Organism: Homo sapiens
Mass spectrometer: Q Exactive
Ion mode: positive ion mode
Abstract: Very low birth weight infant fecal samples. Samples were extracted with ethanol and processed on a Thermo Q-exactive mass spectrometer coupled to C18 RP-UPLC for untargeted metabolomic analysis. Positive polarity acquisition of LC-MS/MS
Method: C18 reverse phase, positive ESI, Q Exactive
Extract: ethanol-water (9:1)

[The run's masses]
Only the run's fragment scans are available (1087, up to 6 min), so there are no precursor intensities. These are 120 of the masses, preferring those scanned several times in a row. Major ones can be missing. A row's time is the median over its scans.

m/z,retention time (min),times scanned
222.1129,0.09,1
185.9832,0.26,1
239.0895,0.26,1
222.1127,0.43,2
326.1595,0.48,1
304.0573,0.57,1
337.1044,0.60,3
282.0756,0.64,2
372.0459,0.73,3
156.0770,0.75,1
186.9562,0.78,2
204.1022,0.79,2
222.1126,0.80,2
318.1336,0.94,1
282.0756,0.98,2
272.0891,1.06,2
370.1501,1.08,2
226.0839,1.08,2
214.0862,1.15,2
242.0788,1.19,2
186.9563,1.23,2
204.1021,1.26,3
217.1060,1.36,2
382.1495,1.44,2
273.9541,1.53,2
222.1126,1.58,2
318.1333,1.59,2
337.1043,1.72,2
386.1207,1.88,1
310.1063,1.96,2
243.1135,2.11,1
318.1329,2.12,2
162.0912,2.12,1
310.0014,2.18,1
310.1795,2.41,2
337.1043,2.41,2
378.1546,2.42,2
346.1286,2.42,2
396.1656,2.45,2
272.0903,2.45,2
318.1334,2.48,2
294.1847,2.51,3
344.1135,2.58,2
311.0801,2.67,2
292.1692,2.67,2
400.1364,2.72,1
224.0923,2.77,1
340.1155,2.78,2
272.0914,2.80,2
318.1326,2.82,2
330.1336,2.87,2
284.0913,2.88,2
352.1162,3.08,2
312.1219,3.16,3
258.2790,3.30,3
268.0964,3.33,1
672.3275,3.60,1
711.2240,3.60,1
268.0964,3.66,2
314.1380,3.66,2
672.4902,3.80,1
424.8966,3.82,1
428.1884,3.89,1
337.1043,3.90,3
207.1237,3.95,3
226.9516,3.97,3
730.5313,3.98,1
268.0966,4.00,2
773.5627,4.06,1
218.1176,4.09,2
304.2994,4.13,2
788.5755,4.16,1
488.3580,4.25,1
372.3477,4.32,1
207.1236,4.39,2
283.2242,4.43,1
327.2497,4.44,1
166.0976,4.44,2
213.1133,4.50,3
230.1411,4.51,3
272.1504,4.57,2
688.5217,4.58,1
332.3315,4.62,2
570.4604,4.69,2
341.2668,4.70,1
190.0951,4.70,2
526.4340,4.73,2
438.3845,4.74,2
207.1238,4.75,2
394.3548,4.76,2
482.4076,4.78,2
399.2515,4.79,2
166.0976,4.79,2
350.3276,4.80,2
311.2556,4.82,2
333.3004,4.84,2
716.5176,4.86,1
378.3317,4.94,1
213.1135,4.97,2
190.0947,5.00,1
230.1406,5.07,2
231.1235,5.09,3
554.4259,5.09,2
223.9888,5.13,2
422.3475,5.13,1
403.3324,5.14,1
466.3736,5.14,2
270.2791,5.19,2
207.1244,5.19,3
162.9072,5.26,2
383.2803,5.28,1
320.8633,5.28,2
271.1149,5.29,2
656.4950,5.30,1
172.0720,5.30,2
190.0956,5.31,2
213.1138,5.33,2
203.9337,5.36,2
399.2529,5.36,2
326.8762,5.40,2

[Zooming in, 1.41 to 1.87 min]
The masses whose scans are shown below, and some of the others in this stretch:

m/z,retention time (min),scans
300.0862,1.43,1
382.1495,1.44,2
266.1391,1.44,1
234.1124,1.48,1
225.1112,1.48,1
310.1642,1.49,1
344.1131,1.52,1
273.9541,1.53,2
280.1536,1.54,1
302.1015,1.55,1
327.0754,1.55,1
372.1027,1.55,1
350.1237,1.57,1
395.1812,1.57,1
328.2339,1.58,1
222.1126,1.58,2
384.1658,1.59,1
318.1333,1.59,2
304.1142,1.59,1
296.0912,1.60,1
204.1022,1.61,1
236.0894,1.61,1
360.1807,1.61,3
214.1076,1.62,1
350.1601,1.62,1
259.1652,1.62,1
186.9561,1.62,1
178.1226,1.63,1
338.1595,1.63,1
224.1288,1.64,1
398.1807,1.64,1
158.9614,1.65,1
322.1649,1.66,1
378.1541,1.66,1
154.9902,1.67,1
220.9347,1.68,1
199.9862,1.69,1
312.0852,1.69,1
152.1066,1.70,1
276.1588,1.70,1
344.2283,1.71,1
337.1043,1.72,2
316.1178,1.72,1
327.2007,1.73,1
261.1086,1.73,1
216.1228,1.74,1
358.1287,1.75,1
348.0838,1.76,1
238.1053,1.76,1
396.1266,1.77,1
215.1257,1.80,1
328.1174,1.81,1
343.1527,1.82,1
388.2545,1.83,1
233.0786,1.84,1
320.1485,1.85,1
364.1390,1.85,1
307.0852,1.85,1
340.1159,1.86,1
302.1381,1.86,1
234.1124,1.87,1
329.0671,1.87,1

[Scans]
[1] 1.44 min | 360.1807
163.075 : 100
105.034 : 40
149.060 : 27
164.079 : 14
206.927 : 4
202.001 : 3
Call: [M+NH4]+ of C20H22O5; best candidate, uncertain: Di(propylene glycol) dibenzoate, CC(COCC(C)OC(=O)c1ccccc1)OC(=O)c1ccccc1. Likely class: Benzene and substituted derivatives.
Chance of each structure for C20H22O5 [M+NH4]+:
Di(propylene glycol) dibenzoate, CC(COCC(C)OC(=O)c1ccccc1)OC(=O)c1ccccc1 (62%)
2-(2-benzoyloxypropoxy)propyl benzoate, CC(COC(=O)c1ccccc1)OCC(C)OC(=O)c1ccccc1 (14%)
2-(1-benzoyloxypropan-2-yloxy)propyl benzoate, CC(COC(=O)c1ccccc1)OC(C)COC(=O)c1ccccc1 (6%)
3-(3-benzoyloxypropoxy)propyl benzoate, O=C(OCCCOCCCOC(=O)c1ccccc1)c1ccccc1 (4%)
not listed (14%)
Assigned peaks:
105.034 = C7H5O+
149.060 = C9H9O2+
163.075 = C10H11O2+

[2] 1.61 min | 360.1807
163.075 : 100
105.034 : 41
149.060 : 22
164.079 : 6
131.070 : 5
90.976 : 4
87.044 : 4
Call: [M+NH4]+ of C20H22O5; best candidate, uncertain: Di(propylene glycol) dibenzoate, CC(COCC(C)OC(=O)c1ccccc1)OC(=O)c1ccccc1.
Chance of each structure for C20H22O5 [M+NH4]+:
Di(propylene glycol) dibenzoate, CC(COCC(C)OC(=O)c1ccccc1)OC(=O)c1ccccc1 (62%)
2-(2-benzoyloxypropoxy)propyl benzoate, CC(COC(=O)c1ccccc1)OCC(C)OC(=O)c1ccccc1 (14%)
2-(1-benzoyloxypropan-2-yloxy)propyl benzoate, CC(COC(=O)c1ccccc1)OC(C)COC(=O)c1ccccc1 (6%)
3-(3-benzoyloxypropoxy)propyl benzoate, O=C(OCCCOCCCOC(=O)c1ccccc1)c1ccccc1 (4%)
not listed (14%)
Assigned peaks:
105.034 = C7H5O+
131.070 = C6H11O3+
149.060 = C9H9O2+
163.075 = C10H11O2+

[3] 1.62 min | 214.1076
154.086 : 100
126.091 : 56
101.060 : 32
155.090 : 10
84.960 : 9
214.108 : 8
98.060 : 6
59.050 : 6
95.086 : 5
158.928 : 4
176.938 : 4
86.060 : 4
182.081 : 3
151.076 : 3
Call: C10H16NO4+; most likely C10H15NO4 as [M+H]+. No structure assigned.
Assigned peaks:
59.050 = C3H7O+
95.086 = C7H11+
98.060 = C5H8NO+
101.060 = C5H9O2+
126.091 = C7H12NO+
154.086 = C8H12NO2+
214.108 = precursor

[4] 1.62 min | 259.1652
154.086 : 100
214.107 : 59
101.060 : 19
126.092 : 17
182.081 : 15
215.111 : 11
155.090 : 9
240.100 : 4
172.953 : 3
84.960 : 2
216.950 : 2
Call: Ion formula C12H23N2O4+; adduct and structure open.
Assigned peaks:
101.060 = C5H9O2+
126.092 = C7H12NO+
154.086 = C8H12NO2+
182.081 = C9H12NO3+
214.107 = C10H16NO4+

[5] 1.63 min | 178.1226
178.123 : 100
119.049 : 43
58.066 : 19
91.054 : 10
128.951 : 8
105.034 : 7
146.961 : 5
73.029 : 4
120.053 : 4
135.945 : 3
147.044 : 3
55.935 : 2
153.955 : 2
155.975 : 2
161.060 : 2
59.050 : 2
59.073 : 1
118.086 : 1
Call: Likely trimethyl(phenacyl)azanium, C[N+](C)(C)CC(=O)c1ccccc1 (C11H16NO, [M]+).
Chance of each structure for C11H16NO [M]+:
trimethyl(phenacyl)azanium, C[N+](C)(C)CC(=O)c1ccccc1 (77%)
not listed (23%)
Assigned peaks:
58.066 = C3H8N+ dimethyliminium
91.054 = C7H7+
105.034 = C7H5O+ benzoyl
119.049 = C8H7O+
178.123 = precursor

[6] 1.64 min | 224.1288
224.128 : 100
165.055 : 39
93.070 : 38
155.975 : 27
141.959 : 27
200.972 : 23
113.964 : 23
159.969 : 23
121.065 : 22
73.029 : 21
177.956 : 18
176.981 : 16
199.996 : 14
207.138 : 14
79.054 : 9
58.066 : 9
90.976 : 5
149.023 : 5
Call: Ion formula probably C12H18NO3+.

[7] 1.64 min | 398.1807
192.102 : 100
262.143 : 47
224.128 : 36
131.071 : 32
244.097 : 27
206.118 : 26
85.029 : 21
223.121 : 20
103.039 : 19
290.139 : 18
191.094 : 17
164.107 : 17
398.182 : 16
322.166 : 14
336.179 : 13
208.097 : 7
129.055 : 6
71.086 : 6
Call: Tentative formulas, best first: C19H28NO8+ 0.57. Top candidate: [M+NH4]+ of C19H24O8. Under C19H28NO8+: assigned ions: 336.179 C18H26NO5+, 322.166 C17H24NO5+, 290.139 C16H20NO4+, 262.143 C15H20NO3+, 224.128 C12H18NO3+, 208.097 C11H14NO3+, 206.118 C12H16NO2+, 192.102 C11H14NO2+, 164.107 C10H14NO+, 131.071 C6H11O3+, 129.055 C6H9O3+, 103.039 C4H7O3+, 85.029 C4H5O2+, 71.086 C5H11+.

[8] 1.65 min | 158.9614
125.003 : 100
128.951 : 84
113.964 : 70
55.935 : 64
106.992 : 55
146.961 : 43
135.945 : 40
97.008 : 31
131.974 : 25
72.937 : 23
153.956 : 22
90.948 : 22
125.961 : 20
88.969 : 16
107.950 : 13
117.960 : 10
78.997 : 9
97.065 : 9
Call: Likely salt cluster ion.

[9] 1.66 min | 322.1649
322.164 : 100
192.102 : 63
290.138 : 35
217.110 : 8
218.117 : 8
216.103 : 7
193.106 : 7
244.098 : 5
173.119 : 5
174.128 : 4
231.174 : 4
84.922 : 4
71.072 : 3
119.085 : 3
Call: Ion formula probably C17H24NO5+.
Assigned peaks:
119.085 = C9H11+
174.128 = C12H16N+
192.102 = C11H14NO2+
216.103 = C13H14NO2+
217.110 = C13H15NO2+•
218.117 = C13H16NO2+
231.174 = C16H23O+
244.098 = C14H14NO3+
290.138 = C16H20NO4+
322.164 = precursor

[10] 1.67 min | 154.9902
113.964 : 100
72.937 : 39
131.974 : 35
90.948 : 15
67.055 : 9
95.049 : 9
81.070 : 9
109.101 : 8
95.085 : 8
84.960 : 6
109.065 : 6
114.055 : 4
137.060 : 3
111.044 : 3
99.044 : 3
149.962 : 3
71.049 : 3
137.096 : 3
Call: Likely iron adduct ion: FeC4H7N2O+.

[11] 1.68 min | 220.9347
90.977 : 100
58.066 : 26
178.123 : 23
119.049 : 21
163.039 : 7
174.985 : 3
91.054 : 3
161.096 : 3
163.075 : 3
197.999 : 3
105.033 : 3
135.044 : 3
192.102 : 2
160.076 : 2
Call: Likely inorganic or metal-containing ion. This scan alone may not settle the call.

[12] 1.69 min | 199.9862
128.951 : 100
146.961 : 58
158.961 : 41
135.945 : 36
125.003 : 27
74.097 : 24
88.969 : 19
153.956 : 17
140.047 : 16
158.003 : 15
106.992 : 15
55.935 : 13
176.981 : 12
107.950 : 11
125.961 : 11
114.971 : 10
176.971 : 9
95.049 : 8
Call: Likely inorganic or metal-containing ion.

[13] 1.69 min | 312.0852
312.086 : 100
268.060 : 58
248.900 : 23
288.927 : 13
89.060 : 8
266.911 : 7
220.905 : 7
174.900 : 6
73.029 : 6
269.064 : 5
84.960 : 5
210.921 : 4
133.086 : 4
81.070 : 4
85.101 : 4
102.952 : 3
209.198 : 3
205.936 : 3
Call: Low-mass fragments fit 89.060 C4H9O2+, 85.101 C6H13+, 81.070 C6H9+, 73.029 C3H5O2+.

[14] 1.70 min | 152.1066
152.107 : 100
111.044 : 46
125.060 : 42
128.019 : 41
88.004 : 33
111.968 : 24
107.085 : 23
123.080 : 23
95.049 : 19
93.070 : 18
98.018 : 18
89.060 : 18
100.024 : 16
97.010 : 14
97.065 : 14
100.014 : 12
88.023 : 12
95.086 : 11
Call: Ion formula probably C9H14NO+. Some main peaks are unassigned, so the spectrum may be mixed.

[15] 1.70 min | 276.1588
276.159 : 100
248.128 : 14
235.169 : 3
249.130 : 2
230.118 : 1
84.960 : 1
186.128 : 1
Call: Ion formula probably C16H22NO3+.
Assigned peaks:
230.118 = C14H16NO2+
248.128 = C14H18NO3+
276.159 = precursor

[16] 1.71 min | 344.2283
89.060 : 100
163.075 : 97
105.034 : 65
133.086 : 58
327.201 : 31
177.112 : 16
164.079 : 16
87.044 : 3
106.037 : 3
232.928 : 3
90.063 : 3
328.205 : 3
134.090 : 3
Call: [M+NH4]+ of C14H30O8; best candidate, uncertain: heptaethylene glycol, OCCOCCOCCOCCOCCOCCOCCO. Likely class: Organooxygen compounds.
Chance of each structure for C14H30O8 [M+NH4]+:
heptaethylene glycol, OCCOCCOCCOCCOCCOCCOCCO (59%)
not listed (41%)
Assigned peaks:
89.060 = C4H9O2+
105.034 = C7H5O+
133.086 = C6H13O3+
163.075 = C10H11O2+
177.112 = C8H17O4+
327.201 = C14H31O8+

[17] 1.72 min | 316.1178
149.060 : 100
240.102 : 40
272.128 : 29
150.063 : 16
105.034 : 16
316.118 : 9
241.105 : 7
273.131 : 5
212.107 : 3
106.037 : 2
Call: C17H18NO5+; most likely C17H17NO5 as [M+H]+. No structure assigned.
Assigned peaks:
105.034 = C7H5O+
149.060 = C9H9O2+
240.102 = C15H14NO2+
272.128 = C16H18NO3+
316.118 = precursor

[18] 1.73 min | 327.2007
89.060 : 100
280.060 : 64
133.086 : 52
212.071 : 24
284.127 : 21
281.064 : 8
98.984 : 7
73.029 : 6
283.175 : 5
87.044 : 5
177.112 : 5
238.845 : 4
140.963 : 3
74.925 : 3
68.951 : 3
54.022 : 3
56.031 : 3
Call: Comes out with scan 16, and the two masses fit one molecule, C14H30O8, as [M+NH4]+ there and [M+H]+ here. C14H30O8, seen as [M+H]+; assigned to heptaethylene glycol, OCCOCCOCCOCCOCCOCCOCCO. Likely class: Organooxygen compounds.
Chance of each structure for C14H30O8 [M+H]+:
heptaethylene glycol, OCCOCCOCCOCCOCCOCCOCCO (90%)
not listed (10%)
Assigned peaks:
73.029 = C3H5O2+
87.044 = C4H7O2+
89.060 = C4H9O2+
133.086 = C6H13O3+
177.112 = C8H17O4+
283.175 = C12H27O7+

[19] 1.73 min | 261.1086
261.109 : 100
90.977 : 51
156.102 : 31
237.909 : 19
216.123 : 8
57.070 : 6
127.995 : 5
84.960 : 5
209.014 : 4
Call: Likely inorganic or metal-containing ion. This scan alone may not settle the call.

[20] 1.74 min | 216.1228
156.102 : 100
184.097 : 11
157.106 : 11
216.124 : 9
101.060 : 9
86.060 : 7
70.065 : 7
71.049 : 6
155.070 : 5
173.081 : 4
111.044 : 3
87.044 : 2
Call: C10H18NO4+; most likely C10H17NO4 as [M+H]+. No structure assigned.
Assigned peaks:
70.065 = C4H8N+
71.049 = C4H7O+
86.060 = C4H8NO+
101.060 = C5H9O2+
155.070 = C8H11O3+
156.102 = C8H14NO2+
184.097 = C9H14NO3+
216.124 = precursor

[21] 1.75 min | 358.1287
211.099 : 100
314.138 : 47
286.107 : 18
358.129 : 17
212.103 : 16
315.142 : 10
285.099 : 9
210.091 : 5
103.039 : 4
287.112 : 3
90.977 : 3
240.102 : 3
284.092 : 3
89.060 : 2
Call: Tentative formulas, best first: C19H20NO6+ 0.90. Top candidate: [M+H]+ of C19H19NO6. Under C19H20NO6+: peaks explained: 314.138 C18H20NO4+, 286.107 C16H16NO4+, 210.091 C14H12NO+. Mass differences fit CO2 to 314.138.

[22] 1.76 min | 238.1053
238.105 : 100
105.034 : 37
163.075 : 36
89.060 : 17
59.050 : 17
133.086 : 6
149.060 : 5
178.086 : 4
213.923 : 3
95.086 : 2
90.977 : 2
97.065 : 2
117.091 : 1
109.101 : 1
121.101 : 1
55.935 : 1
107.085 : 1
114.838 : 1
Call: Appears at about the same time as scan 20, and the two masses fit one molecule, C10H17NO4, as [M+H]+ there and [M+Na]+ here. From this scan alone: Low-mass fragments fit 89.060 C4H9O2+, 59.050 C3H7O+. Commonly read as 89.060 (polyethylene glycol unit), though other structures fit.

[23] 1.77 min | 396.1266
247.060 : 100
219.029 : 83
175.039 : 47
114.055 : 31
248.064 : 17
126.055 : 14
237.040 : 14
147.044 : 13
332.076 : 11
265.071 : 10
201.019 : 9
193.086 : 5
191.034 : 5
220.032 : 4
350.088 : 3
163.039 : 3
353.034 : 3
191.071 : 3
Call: Tentative formulas, best first: C18H22NO9+ 0.10. Low-mass fragments fit 114.055 C5H8NO2+.

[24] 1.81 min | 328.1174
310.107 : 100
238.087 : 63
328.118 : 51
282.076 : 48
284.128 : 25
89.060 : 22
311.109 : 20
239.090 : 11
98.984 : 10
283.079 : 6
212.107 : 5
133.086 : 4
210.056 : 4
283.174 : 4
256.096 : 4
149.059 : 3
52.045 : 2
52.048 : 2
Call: C18H18NO5+; most likely C18H17NO5 as [M+H]+. No structure assigned.
Assigned peaks:
212.107 = C14H14NO+
238.087 = C15H12NO2+
282.076 = C16H12NO4+
284.128 = C17H18NO3+
310.107 = C18H16NO4+
328.118 = precursor

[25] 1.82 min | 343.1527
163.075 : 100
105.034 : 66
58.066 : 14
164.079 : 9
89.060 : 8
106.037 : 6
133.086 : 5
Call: [M+H]+ of C20H22O5; best candidate, uncertain: Di(propylene glycol) dibenzoate, CC(COCC(C)OC(=O)c1ccccc1)OC(=O)c1ccccc1. Likely class: Benzene and substituted derivatives.
Chance of each structure for C20H22O5 [M+H]+:
Di(propylene glycol) dibenzoate, CC(COCC(C)OC(=O)c1ccccc1)OC(=O)c1ccccc1 (60%)
2-(2-benzoyloxypropoxy)propyl benzoate, CC(COC(=O)c1ccccc1)OCC(C)OC(=O)c1ccccc1 (11%)
3-(3-benzoyloxypropoxy)propyl benzoate, O=C(OCCCOCCCOC(=O)c1ccccc1)c1ccccc1 (10%)
2-(1-benzoyloxypropan-2-yloxy)propyl benzoate, CC(COC(=O)c1ccccc1)OC(C)COC(=O)c1ccccc1 (9%)
not listed (10%)
Assigned peaks:
105.034 = C7H5O+
163.075 = C10H11O2+

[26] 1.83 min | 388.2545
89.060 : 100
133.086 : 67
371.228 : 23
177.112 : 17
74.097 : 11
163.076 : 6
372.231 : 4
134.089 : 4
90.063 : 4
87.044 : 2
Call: [M+NH4]+ of C16H34O9; best candidate, uncertain: Octaethylene glycol, OCCOCCOCCOCCOCCOCCOCCOCCO.
Chance of each structure for C16H34O9 [M+NH4]+:
Octaethylene glycol, OCCOCCOCCOCCOCCOCCOCCOCCO (65%)
not listed (35%)
Assigned peaks:
89.060 = C4H9O2+
133.086 = C6H13O3+
163.076 = C10H11O2+
177.112 = C8H17O4+
371.228 = C16H35O9+

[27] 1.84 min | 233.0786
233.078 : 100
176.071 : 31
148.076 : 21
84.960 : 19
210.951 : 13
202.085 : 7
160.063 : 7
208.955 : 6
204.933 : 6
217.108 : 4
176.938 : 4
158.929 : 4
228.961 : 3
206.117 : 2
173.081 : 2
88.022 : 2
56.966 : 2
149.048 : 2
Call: Likely inorganic or metal-containing ion. This scan alone may not settle the call.

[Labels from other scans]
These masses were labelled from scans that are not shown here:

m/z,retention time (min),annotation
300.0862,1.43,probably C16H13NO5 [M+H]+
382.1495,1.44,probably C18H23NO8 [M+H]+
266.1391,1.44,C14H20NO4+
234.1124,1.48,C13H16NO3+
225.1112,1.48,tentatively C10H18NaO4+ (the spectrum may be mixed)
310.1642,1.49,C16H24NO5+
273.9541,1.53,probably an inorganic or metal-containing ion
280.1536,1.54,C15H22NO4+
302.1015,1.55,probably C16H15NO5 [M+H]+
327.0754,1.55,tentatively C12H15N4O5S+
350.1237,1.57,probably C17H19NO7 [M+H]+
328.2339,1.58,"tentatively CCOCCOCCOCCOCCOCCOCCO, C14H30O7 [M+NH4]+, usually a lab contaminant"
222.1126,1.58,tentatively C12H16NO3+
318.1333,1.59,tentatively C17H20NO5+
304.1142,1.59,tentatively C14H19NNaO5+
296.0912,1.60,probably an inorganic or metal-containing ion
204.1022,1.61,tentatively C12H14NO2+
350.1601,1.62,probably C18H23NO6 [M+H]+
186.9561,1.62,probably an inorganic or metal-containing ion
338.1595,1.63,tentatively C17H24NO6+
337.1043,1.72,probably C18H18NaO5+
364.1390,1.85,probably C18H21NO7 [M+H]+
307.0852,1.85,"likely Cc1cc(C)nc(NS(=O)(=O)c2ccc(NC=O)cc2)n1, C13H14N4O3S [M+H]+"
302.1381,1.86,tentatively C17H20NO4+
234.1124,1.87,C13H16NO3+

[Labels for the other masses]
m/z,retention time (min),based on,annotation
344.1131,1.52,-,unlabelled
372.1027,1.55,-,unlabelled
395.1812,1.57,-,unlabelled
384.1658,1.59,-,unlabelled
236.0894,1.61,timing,probably [M+Na]+ of the molecule that gives 214.1076 (C10H15NO4)
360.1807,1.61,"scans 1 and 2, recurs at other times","tentatively Di(propylene glycol) dibenzoate, C20H22O5 [M+NH4]+, usually a lab contaminant (perhaps background, or a peak's tail)"
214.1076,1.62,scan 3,probably C10H15NO4 [M+H]+
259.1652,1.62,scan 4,C12H23N2O4+
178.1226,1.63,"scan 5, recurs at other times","likely trimethyl(phenacyl)azanium, C11H16NO [M]+ (perhaps background, or a peak's tail)"
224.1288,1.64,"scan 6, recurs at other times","tentatively C12H18NO3+ (perhaps background, or a peak's tail)"
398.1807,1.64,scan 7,unlabelled
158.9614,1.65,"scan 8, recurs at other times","probably a salt cluster ion (perhaps background, or a peak's tail)"
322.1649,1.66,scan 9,tentatively C17H24NO5+
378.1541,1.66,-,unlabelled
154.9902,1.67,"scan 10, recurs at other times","probably an iron adduct ion (perhaps background, or a peak's tail)"
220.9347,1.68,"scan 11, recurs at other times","probably an inorganic or metal-containing ion (perhaps background, or a peak's tail)"
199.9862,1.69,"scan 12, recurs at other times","probably an inorganic or metal-containing ion (perhaps background, or a peak's tail)"
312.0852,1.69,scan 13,unlabelled
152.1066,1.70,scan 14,tentatively C9H14NO+ (the spectrum may be mixed)
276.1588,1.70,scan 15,tentatively C16H22NO3+
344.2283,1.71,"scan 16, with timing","probably [M+NH4]+ of the molecule that gives 327.2007 (heptaethylene glycol), usually a lab contaminant"
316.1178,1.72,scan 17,probably C17H17NO5 [M+H]+
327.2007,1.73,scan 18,"heptaethylene glycol, C14H30O8 [M+H]+, usually a lab contaminant"
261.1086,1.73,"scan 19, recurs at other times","probably an inorganic or metal-containing ion (perhaps background, or a peak's tail)"
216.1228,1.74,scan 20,probably C10H17NO4 [M+H]+
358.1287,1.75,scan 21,unlabelled
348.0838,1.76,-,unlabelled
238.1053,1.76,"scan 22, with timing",probably [M+Na]+ of the molecule that gives 216.1228 (C10H17NO4)
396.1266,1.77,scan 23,unlabelled
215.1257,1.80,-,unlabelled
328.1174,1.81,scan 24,probably C18H17NO5 [M+H]+
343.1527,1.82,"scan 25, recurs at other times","tentatively Di(propylene glycol) dibenzoate, C20H22O5 [M+H]+, usually a lab contaminant (perhaps background, or a peak's tail)"
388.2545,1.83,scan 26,"tentatively Octaethylene glycol, C16H34O9 [M+NH4]+, usually a lab contaminant"
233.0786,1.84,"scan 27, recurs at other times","probably an inorganic or metal-containing ion (perhaps background, or a peak's tail)"
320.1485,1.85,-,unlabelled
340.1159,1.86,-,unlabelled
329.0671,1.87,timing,probably [M+Na]+ of the molecule that gives 307.0852 (likely Cc1cc(C)nc(NS(=O)(=O)c2ccc(NC=O)cc2)n1)

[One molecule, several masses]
- At 1.62 min, 2 masses probably come from one molecule, C10H15NO4: 214.1076 [M+H]+ and 236.0894 [M+Na]+.
- At 1.73 min, 2 masses probably come from one molecule, heptaethylene glycol (C14H30O8), usually a lab contaminant: 327.2007 [M+H]+ and 344.2283 [M+NH4]+.
- At 1.74 min, 2 masses probably come from one molecule, C10H17NO4: 216.1228 [M+H]+ and 238.1053 [M+Na]+.
- At 1.85 min, 2 masses probably come from one molecule, likely Cc1cc(C)nc(NS(=O)(=O)c2ccc(NC=O)cc2)n1 (C13H14N4O3S): 307.0852 [M+H]+ and 329.0671 [M+Na]+.